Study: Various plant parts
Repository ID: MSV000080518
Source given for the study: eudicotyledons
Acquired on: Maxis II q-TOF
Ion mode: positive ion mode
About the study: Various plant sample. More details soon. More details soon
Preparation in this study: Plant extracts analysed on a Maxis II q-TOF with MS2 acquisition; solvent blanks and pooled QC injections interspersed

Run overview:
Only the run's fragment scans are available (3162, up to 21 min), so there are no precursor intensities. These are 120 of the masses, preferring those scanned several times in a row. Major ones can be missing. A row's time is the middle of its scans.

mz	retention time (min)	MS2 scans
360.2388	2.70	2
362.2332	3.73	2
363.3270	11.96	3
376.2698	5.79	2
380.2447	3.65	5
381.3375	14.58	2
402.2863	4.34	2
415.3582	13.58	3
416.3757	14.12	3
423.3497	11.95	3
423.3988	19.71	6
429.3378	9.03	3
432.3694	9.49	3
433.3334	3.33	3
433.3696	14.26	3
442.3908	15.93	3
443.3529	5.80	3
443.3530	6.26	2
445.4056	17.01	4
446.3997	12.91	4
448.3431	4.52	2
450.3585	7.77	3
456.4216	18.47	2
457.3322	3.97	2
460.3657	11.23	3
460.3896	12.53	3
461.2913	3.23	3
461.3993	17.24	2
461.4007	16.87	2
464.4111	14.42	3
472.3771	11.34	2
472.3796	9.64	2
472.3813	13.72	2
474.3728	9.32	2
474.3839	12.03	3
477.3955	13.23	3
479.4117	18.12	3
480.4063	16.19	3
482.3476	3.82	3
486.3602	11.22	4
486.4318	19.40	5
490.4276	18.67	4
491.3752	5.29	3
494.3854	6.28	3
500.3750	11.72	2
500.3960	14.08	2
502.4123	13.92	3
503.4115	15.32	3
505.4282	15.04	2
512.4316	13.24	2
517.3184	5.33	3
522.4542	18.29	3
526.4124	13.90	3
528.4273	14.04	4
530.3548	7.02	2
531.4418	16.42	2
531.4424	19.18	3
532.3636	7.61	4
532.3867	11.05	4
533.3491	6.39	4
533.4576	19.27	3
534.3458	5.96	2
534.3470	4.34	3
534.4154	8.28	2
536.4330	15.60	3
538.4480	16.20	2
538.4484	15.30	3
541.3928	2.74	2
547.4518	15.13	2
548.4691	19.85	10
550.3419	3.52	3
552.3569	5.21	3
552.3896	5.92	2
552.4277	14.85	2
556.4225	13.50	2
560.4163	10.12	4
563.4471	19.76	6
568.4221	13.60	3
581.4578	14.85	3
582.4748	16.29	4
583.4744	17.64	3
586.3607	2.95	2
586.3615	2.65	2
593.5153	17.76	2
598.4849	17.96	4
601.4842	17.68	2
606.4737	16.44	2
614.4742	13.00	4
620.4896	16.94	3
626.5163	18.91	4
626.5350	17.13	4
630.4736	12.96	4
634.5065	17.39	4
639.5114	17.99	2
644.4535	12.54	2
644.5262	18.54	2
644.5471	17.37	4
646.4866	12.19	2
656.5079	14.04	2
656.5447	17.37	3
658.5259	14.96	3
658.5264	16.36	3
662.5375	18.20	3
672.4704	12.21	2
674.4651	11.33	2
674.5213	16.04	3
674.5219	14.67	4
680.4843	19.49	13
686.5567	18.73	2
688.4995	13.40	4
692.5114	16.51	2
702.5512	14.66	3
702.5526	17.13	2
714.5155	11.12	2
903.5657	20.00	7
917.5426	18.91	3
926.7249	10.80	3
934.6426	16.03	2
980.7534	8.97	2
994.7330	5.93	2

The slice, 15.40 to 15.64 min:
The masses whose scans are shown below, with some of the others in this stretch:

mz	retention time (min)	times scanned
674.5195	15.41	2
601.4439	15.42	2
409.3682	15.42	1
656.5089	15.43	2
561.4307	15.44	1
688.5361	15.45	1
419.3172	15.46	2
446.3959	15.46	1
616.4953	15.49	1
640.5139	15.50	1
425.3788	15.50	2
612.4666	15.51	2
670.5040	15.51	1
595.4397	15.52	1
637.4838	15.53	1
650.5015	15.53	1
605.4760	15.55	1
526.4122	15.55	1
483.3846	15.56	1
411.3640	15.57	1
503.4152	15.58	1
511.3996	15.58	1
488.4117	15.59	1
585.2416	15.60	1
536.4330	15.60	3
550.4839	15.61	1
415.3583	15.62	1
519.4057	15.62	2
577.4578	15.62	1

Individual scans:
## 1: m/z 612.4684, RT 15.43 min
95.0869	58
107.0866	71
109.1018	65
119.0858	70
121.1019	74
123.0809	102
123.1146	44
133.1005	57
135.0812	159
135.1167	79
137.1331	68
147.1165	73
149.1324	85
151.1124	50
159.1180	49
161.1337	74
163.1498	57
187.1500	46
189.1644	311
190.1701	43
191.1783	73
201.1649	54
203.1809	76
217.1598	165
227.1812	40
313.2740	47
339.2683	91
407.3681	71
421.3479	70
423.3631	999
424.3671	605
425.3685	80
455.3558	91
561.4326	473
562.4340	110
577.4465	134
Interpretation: Low-mass fragments fit 137.1331 C10H17+, 119.0858 C9H11+, 109.1018 C8H13+, 107.0866 C8H11+, 95.0869 C7H11+.

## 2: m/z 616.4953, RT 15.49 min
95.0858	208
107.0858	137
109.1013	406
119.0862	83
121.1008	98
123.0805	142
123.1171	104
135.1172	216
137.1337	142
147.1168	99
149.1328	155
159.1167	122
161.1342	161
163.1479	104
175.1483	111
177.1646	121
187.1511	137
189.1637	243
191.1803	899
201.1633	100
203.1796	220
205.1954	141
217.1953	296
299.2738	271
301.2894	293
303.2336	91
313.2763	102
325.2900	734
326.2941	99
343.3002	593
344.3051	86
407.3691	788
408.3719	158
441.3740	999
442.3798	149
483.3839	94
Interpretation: Likely formula C38H62O5 ([M+NH4]+, ion C38H66NO5+). (p = 0.99). Likely class: Prenol lipids.
Peak formulas, by exact mass: m/z 483.3839 C32H51O3+ | m/z 441.3740 C30H49O2+ | m/z 407.3691 C30H47+ | m/z 343.3002 C24H39O+ | m/z 325.2900 C24H37+ | m/z 313.2763 C19H37O3+ | m/z 303.2336 C20H31O2+ | m/z 301.2894 C22H37+ | m/z 299.2738 C22H35+ | m/z 217.1953 C16H25+ | m/z 205.1954 C15H25+ | m/z 203.1796 C15H23+ | m/z 201.1633 C15H21+ | m/z 191.1803 C14H23+ | m/z 189.1637 C14H21+ | m/z 177.1646 C13H21+ | m/z 137.1337 C10H17+ | m/z 123.0805 C8H11O+ | m/z 119.0862 C9H11+ | m/z 109.1013 C8H13+ | m/z 107.0858 C8H11+ | m/z 95.0858 C7H11+

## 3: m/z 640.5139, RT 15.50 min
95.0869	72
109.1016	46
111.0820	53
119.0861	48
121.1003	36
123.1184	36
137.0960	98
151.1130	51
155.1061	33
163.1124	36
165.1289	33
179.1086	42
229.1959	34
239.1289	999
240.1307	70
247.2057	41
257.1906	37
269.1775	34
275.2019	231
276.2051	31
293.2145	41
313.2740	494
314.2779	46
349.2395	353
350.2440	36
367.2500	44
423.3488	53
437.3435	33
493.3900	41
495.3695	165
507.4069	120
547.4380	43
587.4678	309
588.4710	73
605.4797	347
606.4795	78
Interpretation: Best ion formula, uncertain: C37H70NO7+.
Peak formulas, by exact mass: m/z 605.4797 C37H65O6+ (loss of H2O + NH3) | m/z 587.4678 C37H63O5+ (loss of 2 H2O + NH3) | m/z 547.4380 C34H59O5+ | m/z 507.4069 C31H55O5+ | m/z 495.3695 C29H51O6+ | m/z 493.3900 C30H53O5+ | m/z 423.3488 C26H47O4+ | m/z 367.2500 C21H35O5+ | m/z 349.2395 C21H33O4+ | m/z 313.2740 C19H37O3+ | m/z 275.2019 C18H27O2+ | m/z 247.2057 C17H27O+ | m/z 239.1289 C13H19O4+ | m/z 179.1086 C11H15O2+ | m/z 151.1130 C10H15O+ | m/z 137.0960 C9H13O+ | m/z 119.0861 C9H11+ | m/z 109.1016 C8H13+ | m/z 95.0869 C7H11+

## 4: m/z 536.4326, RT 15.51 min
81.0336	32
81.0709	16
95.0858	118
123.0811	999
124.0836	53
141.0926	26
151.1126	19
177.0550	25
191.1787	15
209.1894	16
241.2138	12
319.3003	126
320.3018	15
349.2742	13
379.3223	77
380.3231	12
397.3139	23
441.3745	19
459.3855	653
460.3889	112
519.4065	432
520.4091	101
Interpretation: Likely formula C32H54O5 ([M+NH4]+, ion C32H58NO5+). (p = 0.97).
Peak formulas, by exact mass: m/z 519.4065 C32H55O5+ (loss of NH3) | m/z 459.3855 C30H51O3+ (loss of C2H7NO2) | m/z 379.3223 C24H43O3+ | m/z 319.3003 C22H39O+ | m/z 123.0811 C8H11O+ | m/z 95.0858 C7H11+

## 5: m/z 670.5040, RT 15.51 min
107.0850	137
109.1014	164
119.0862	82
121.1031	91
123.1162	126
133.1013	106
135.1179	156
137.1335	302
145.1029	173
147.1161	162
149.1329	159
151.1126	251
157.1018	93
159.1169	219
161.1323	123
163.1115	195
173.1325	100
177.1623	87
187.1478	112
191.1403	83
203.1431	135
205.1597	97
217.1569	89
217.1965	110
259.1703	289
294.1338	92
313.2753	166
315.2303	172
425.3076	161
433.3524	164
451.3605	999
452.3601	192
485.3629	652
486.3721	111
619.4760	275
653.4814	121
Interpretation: Best ion formula, uncertain: C39H69NNaO6+. This ion alone may not settle the call. (p = 0.74).
Peak formulas, by exact mass: m/z 653.4814 C39H66NaO6+ (loss of NH3) | m/z 433.3524 C24H49O6+ | m/z 315.2303 C19H32NaO2+ | m/z 313.2753 C19H37O3+ | m/z 259.1703 C17H23O2+ | m/z 217.1965 C16H25+ | m/z 217.1569 C13H22NaO+ | m/z 205.1597 C14H21O+ | m/z 203.1431 C14H19O+ | m/z 191.1403 C11H20NaO+ | m/z 187.1478 C14H19+ | m/z 173.1325 C13H17+ | m/z 163.1115 C11H15O+ | m/z 157.1018 C12H13+ | m/z 151.1126 C10H15O+ | m/z 137.1335 C10H17+ | m/z 119.0862 C9H11+ | m/z 109.1014 C8H13+ | m/z 107.0850 C8H11+

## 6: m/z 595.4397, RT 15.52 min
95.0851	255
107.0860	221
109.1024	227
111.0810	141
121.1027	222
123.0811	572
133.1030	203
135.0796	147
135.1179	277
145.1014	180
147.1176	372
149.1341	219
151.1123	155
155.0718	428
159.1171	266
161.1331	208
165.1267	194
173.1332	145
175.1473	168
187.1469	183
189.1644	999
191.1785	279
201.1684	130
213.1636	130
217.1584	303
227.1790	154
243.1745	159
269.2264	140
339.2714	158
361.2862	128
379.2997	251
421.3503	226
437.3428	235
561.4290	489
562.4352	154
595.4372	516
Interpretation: Low-mass fragments fit 173.1332 C13H17+, 155.0718 C8H11O3+, 145.1014 C11H13+, 109.1024 C8H13+, 107.0860 C8H11+.

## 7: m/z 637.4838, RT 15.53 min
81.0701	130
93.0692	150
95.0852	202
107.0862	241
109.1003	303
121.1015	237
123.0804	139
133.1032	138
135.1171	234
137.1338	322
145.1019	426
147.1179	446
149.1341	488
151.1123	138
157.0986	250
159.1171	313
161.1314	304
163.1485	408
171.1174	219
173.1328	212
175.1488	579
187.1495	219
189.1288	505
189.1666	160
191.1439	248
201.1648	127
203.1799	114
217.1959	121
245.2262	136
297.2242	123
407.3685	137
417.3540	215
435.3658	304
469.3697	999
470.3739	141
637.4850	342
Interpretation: Best ion formula, uncertain: C41H65O5+. (p = 0.56).
Peak formulas, by exact mass: m/z 637.4850 precursor | m/z 469.3697 C31H49O3+ | m/z 435.3658 C31H47O+ | m/z 417.3540 C31H45+ | m/z 407.3685 C30H47+ | m/z 297.2242 C21H29O+ | m/z 245.2262 C18H29+ | m/z 217.1959 C16H25+ | m/z 203.1799 C15H23+ | m/z 201.1648 C15H21+ | m/z 191.1439 C13H19O+ | m/z 189.1288 C13H17O+ | m/z 187.1495 C14H19+ | m/z 173.1328 C13H17+ | m/z 171.1174 C13H15+ | m/z 151.1123 C10H15O+ | m/z 145.1019 C11H13+ | m/z 137.1338 C10H17+ | m/z 123.0804 C8H11O+ | m/z 107.0862 C8H11+ | m/z 95.0852 C7H11+ | m/z 93.0692 C7H9+ | m/z 81.0701 C6H9+

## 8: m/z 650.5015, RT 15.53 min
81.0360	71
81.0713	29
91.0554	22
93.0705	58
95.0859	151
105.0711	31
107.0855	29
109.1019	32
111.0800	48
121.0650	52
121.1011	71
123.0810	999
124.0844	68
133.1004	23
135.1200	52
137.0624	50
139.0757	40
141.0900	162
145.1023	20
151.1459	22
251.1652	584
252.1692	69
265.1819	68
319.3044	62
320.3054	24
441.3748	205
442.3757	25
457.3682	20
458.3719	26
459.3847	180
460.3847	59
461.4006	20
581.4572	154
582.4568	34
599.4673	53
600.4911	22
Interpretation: Best ion formula, uncertain: C38H68NO7+. (p = 0.80).
Peak formulas, by exact mass: m/z 459.3847 C30H51O3+ | m/z 441.3748 C30H49O2+ | m/z 265.1819 C16H25O3+ | m/z 251.1652 C15H23O3+ | m/z 123.0810 C8H11O+ | m/z 121.0650 C8H9O+ | m/z 111.0800 C7H11O+ | m/z 95.0859 C7H11+ | m/z 93.0705 C7H9+

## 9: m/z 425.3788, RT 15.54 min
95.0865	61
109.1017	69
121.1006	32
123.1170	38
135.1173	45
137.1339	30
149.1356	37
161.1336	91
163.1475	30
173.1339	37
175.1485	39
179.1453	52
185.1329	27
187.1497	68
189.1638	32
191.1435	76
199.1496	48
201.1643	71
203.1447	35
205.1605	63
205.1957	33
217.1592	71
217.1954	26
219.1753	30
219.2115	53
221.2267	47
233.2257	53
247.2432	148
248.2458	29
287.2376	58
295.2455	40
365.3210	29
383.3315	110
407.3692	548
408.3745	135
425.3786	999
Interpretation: Ion formula C30H49O+; adduct and structure open. (p = 1.00).
Peak formulas, by exact mass: m/z 425.3786 precursor | m/z 407.3692 C30H47+ (loss of H2O) | m/z 383.3315 C27H43O+ (loss of C3H6) | m/z 365.3210 C27H41+ (loss of C3H8O) | m/z 287.2376 C20H31O+ | m/z 247.2432 C18H31+ | m/z 221.2267 C16H29+ | m/z 219.2115 C16H27+ | m/z 219.1753 C15H23O+ | m/z 217.1954 C16H25+ | m/z 217.1592 C15H21O+ | m/z 205.1957 C15H25+ | m/z 205.1605 C14H21O+ | m/z 203.1447 C14H19O+ | m/z 201.1643 C15H21+ | m/z 199.1496 C15H19+ | m/z 191.1435 C13H19O+ | m/z 189.1638 C14H21+ | m/z 187.1497 C14H19+ | m/z 185.1329 C14H17+ | m/z 173.1339 C13H17+ | m/z 137.1339 C10H17+ | m/z 109.1017 C8H13+ | m/z 95.0865 C7H11+

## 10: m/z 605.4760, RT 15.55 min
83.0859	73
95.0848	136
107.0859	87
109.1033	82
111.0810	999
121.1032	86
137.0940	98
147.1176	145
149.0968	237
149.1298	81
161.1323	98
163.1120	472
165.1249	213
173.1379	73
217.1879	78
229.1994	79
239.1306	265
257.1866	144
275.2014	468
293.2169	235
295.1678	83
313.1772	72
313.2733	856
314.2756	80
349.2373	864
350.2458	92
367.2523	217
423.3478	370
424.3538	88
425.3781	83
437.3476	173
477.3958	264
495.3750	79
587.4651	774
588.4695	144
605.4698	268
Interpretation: Best ion formula, uncertain: C37H65O6+. This spectrum alone may not be enough to confirm it. (p = 0.55).
Peak formulas, by exact mass: m/z 477.3958 C30H53O4+ | m/z 425.3781 C30H49O+ | m/z 423.3478 C26H47O4+ | m/z 349.2373 C21H33O4+ | m/z 313.2733 C19H37O3+ | m/z 275.2014 C18H27O2+ | m/z 163.1120 C11H15O+ | m/z 149.0968 C10H13O+ | m/z 111.0810 C7H11O+ | m/z 107.0859 C8H11+ | m/z 95.0848 C7H11+ | m/z 83.0859 C6H11+

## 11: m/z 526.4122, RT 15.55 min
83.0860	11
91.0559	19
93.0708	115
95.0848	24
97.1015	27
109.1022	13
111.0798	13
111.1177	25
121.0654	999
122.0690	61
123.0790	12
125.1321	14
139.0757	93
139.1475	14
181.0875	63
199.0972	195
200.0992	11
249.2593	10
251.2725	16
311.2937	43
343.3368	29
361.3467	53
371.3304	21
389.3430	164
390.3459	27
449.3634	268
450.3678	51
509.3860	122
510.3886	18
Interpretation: Precursor loses NH3 to 509.3860. Low-mass fragments fit 93.0708 C7H9+.

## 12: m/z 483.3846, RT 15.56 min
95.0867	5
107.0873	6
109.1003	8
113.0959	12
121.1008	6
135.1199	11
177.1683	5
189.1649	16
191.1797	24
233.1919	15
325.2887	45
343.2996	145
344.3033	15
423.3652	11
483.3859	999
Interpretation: Best ion formula, uncertain: C32H51O3+. (p = 0.70).
Structure candidates for C32H50O3 [M+H]+, most likely first: 0.17 CC(=O)OC1CCC2(C)C(CCC3(C)C2CCC2C4=C(C(C)C)CCC4(C=O)CCC23C)C1(C)C | 0.05 CC(=O)OC1CCC2(C)C(CCC3(C)C2CC=C2C4CC(C)(C)CCC4(C=O)CCC23C)C1(C)C | 0.04 C=C(C)C1CCC2(COC(C)=O)CCC3(C)C(=CCC4C5(C)CCC(O)C(C)(C)C5CCC43C)C12 | 0.04 CC1(C)CCC2(C=CC(=O)O)CCC3(C)C(=CCC4C5(C)CCC(O)C(C)(C)C5CCC43C)C2C1 | 0.70 none of these
Peak formulas, by exact mass: m/z 483.3859 precursor | m/z 423.3652 C30H47O+ (loss of C2H4O2) | m/z 343.2996 C24H39O+ | m/z 325.2887 C24H37+ | m/z 233.1919 C16H25O+ | m/z 191.1797 C14H23+ | m/z 189.1649 C14H21+ | m/z 113.0959 C7H13O+

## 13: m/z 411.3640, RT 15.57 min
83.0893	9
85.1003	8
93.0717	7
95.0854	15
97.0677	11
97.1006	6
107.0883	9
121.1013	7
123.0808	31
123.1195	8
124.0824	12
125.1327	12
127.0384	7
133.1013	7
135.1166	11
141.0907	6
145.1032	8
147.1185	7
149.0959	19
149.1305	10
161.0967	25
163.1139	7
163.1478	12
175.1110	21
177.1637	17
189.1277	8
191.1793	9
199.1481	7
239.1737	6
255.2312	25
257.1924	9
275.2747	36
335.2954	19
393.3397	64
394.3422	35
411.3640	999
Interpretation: Best ion formula, uncertain: C29H47O+. A better scan would help confirm this.

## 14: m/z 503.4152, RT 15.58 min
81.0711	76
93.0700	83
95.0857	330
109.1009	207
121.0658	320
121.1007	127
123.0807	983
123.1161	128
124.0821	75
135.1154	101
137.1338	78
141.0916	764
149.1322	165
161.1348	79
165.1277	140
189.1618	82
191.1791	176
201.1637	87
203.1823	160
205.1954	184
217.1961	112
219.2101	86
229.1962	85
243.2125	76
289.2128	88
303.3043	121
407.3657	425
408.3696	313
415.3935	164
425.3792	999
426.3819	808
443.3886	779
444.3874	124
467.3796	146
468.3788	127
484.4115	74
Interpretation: Precursor loses H2O + NH3 to 468.3788. Low-mass fragments fit 137.1338 C10H17+, 121.0658 C8H9O+, 109.1009 C8H13+, 95.0857 C7H11+, 93.0700 C7H9+, 81.0711 C6H9+.

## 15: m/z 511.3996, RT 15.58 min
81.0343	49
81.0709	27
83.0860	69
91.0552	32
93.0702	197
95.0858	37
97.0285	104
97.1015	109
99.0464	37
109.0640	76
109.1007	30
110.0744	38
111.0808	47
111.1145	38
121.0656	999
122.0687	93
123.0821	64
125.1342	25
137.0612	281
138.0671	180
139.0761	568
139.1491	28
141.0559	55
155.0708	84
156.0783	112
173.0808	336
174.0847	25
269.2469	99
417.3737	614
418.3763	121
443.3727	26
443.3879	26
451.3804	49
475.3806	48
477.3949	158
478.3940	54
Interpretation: Ranked ion formulas (unconfirmed): C30H55O6+ 0.81. If right, neutral C30H54O6, [M+H]+. If C30H55O6+: fragment formulas: 475.3806 C30H51O4+, 451.3804 C28H51O4+, 417.3737 C28H49O2+, 269.2469 C17H33O2+, 173.0808 C8H13O4+, 155.0708 C8H11O3+, 141.0559 C7H9O3+, 139.0761 C8H11O2+, 137.0612 C8H9O2+, 121.0656 C8H9O+, 111.0808 C7H11O+, 97.1015 C7H13+, 97.0285 C5H5O2+, 93.0702 C7H9+, 83.0860 C6H11+, 81.0343 C5H5O+.

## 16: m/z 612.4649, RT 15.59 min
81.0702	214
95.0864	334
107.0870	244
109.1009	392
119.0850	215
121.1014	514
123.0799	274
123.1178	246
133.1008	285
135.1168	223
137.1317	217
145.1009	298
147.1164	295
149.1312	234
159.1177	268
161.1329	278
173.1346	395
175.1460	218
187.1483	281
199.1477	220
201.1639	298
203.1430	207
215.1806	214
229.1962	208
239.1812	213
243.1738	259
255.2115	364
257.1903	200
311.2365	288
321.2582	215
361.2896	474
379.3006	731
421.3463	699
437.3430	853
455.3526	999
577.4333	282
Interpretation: Likely formula C38H58O5 ([M+NH4]+, ion C38H62NO5+). (p = 0.84).
Peak formulas, by exact mass: m/z 455.3526 C30H47O3+ | m/z 437.3430 C30H45O2+ | m/z 421.3463 C30H45O+ | m/z 379.3006 C27H39O+ | m/z 361.2896 C27H37+ | m/z 321.2582 C24H33+ | m/z 311.2365 C22H31O+ | m/z 257.1903 C18H25O+ | m/z 255.2115 C19H27+ | m/z 243.1738 C17H23O+ | m/z 239.1812 C18H23+ | m/z 229.1962 C17H25+ | m/z 215.1806 C16H23+ | m/z 203.1430 C14H19O+ | m/z 201.1639 C15H21+ | m/z 199.1477 C15H19+ | m/z 187.1483 C14H19+ | m/z 145.1009 C11H13+ | m/z 123.0799 C8H11O+ | m/z 119.0850 C9H11+ | m/z 109.1009 C8H13+ | m/z 107.0870 C8H11+ | m/z 95.0864 C7H11+ | m/z 81.0702 C6H9+

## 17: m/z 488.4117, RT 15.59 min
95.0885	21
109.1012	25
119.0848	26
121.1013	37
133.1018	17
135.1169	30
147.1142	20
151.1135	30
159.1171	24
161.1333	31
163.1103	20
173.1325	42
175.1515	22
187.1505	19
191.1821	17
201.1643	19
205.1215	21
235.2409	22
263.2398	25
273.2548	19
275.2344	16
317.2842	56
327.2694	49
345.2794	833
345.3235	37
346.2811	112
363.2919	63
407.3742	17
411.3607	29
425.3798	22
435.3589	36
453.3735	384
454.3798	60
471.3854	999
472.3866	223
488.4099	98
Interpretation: Best ion formula, uncertain: C31H54NO3+. (p = 0.81).
Peak formulas, by exact mass: m/z 488.4099 precursor | m/z 471.3854 C31H51O3+ (loss of NH3) | m/z 453.3735 C31H49O2+ (loss of H2O + NH3) | m/z 363.2919 C23H39O3+ | m/z 345.2794 C23H37O2+ | m/z 327.2694 C23H35O+ | m/z 317.2842 C22H37O+ | m/z 173.1325 C13H17+

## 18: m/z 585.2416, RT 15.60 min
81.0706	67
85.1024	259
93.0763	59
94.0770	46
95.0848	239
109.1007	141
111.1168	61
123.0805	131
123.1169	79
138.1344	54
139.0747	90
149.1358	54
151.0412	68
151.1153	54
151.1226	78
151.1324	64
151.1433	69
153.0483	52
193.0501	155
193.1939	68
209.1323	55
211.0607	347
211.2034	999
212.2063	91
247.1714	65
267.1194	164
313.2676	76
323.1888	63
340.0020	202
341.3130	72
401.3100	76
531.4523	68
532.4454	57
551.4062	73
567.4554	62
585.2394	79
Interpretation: Low-mass fragments fit 111.1168 C8H15+, 85.1024 C6H13+, 81.0706 C6H9+.

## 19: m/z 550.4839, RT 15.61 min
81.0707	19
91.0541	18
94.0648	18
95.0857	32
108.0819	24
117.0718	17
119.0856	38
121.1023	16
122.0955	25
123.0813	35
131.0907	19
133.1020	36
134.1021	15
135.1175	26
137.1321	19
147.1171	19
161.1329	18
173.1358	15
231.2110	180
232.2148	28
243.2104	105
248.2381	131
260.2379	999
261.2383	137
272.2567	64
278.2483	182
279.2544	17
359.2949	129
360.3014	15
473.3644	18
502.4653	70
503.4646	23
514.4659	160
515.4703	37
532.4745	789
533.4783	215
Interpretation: Likely formula C34H63NO4 ([M+H]+, ion C34H64NO4+). (p = 0.99).
Peak formulas, by exact mass: m/z 532.4745 C34H62NO3+ (loss of H2O) | m/z 514.4659 C34H60NO2+ (loss of 2 H2O) | m/z 502.4653 C33H60NO2+ (loss of CH4O2) | m/z 278.2483 C18H32NO+ | m/z 260.2379 C18H30N+ | m/z 248.2381 C17H30N+ | m/z 243.2104 C18H27+ | m/z 231.2110 C17H27+

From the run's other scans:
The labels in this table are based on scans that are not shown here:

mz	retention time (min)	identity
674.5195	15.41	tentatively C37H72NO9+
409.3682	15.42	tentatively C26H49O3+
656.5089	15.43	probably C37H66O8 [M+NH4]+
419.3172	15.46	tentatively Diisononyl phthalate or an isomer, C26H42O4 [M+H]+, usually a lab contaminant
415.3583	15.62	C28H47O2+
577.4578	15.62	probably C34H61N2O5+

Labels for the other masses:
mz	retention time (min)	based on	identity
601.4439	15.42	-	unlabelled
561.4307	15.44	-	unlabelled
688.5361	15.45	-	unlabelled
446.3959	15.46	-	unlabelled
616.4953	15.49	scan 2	probably C38H62O5 [M+NH4]+
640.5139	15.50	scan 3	tentatively C37H70NO7+
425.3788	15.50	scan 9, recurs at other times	C30H49O+ (perhaps background, or a peak's tail)
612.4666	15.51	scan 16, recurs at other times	probably C38H58O5 [M+NH4]+ (perhaps background, or a peak's tail)
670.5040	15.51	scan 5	tentatively C39H69NNaO6+
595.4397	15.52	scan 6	unlabelled
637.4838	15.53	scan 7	tentatively C41H65O5+
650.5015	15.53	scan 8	tentatively C38H68NO7+
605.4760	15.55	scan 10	tentatively C37H65O6+
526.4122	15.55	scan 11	unlabelled
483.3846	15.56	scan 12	tentatively C32H51O3+
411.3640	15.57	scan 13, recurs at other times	tentatively C29H47O+ (perhaps background, or a peak's tail)
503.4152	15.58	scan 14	unlabelled
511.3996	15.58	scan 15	unlabelled
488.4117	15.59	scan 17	tentatively C31H54NO3+
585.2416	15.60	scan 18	unlabelled
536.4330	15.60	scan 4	probably C32H54O5 [M+NH4]+
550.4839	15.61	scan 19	probably C34H63NO4 [M+H]+
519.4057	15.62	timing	probably [M+H]+ of the molecule that gives 536.4330 (C32H54O5)

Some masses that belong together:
- At 15.60 min, 2 masses probably come from one molecule, C32H54O5: 536.4330 [M+NH4]+ and 519.4057 [M+H]+.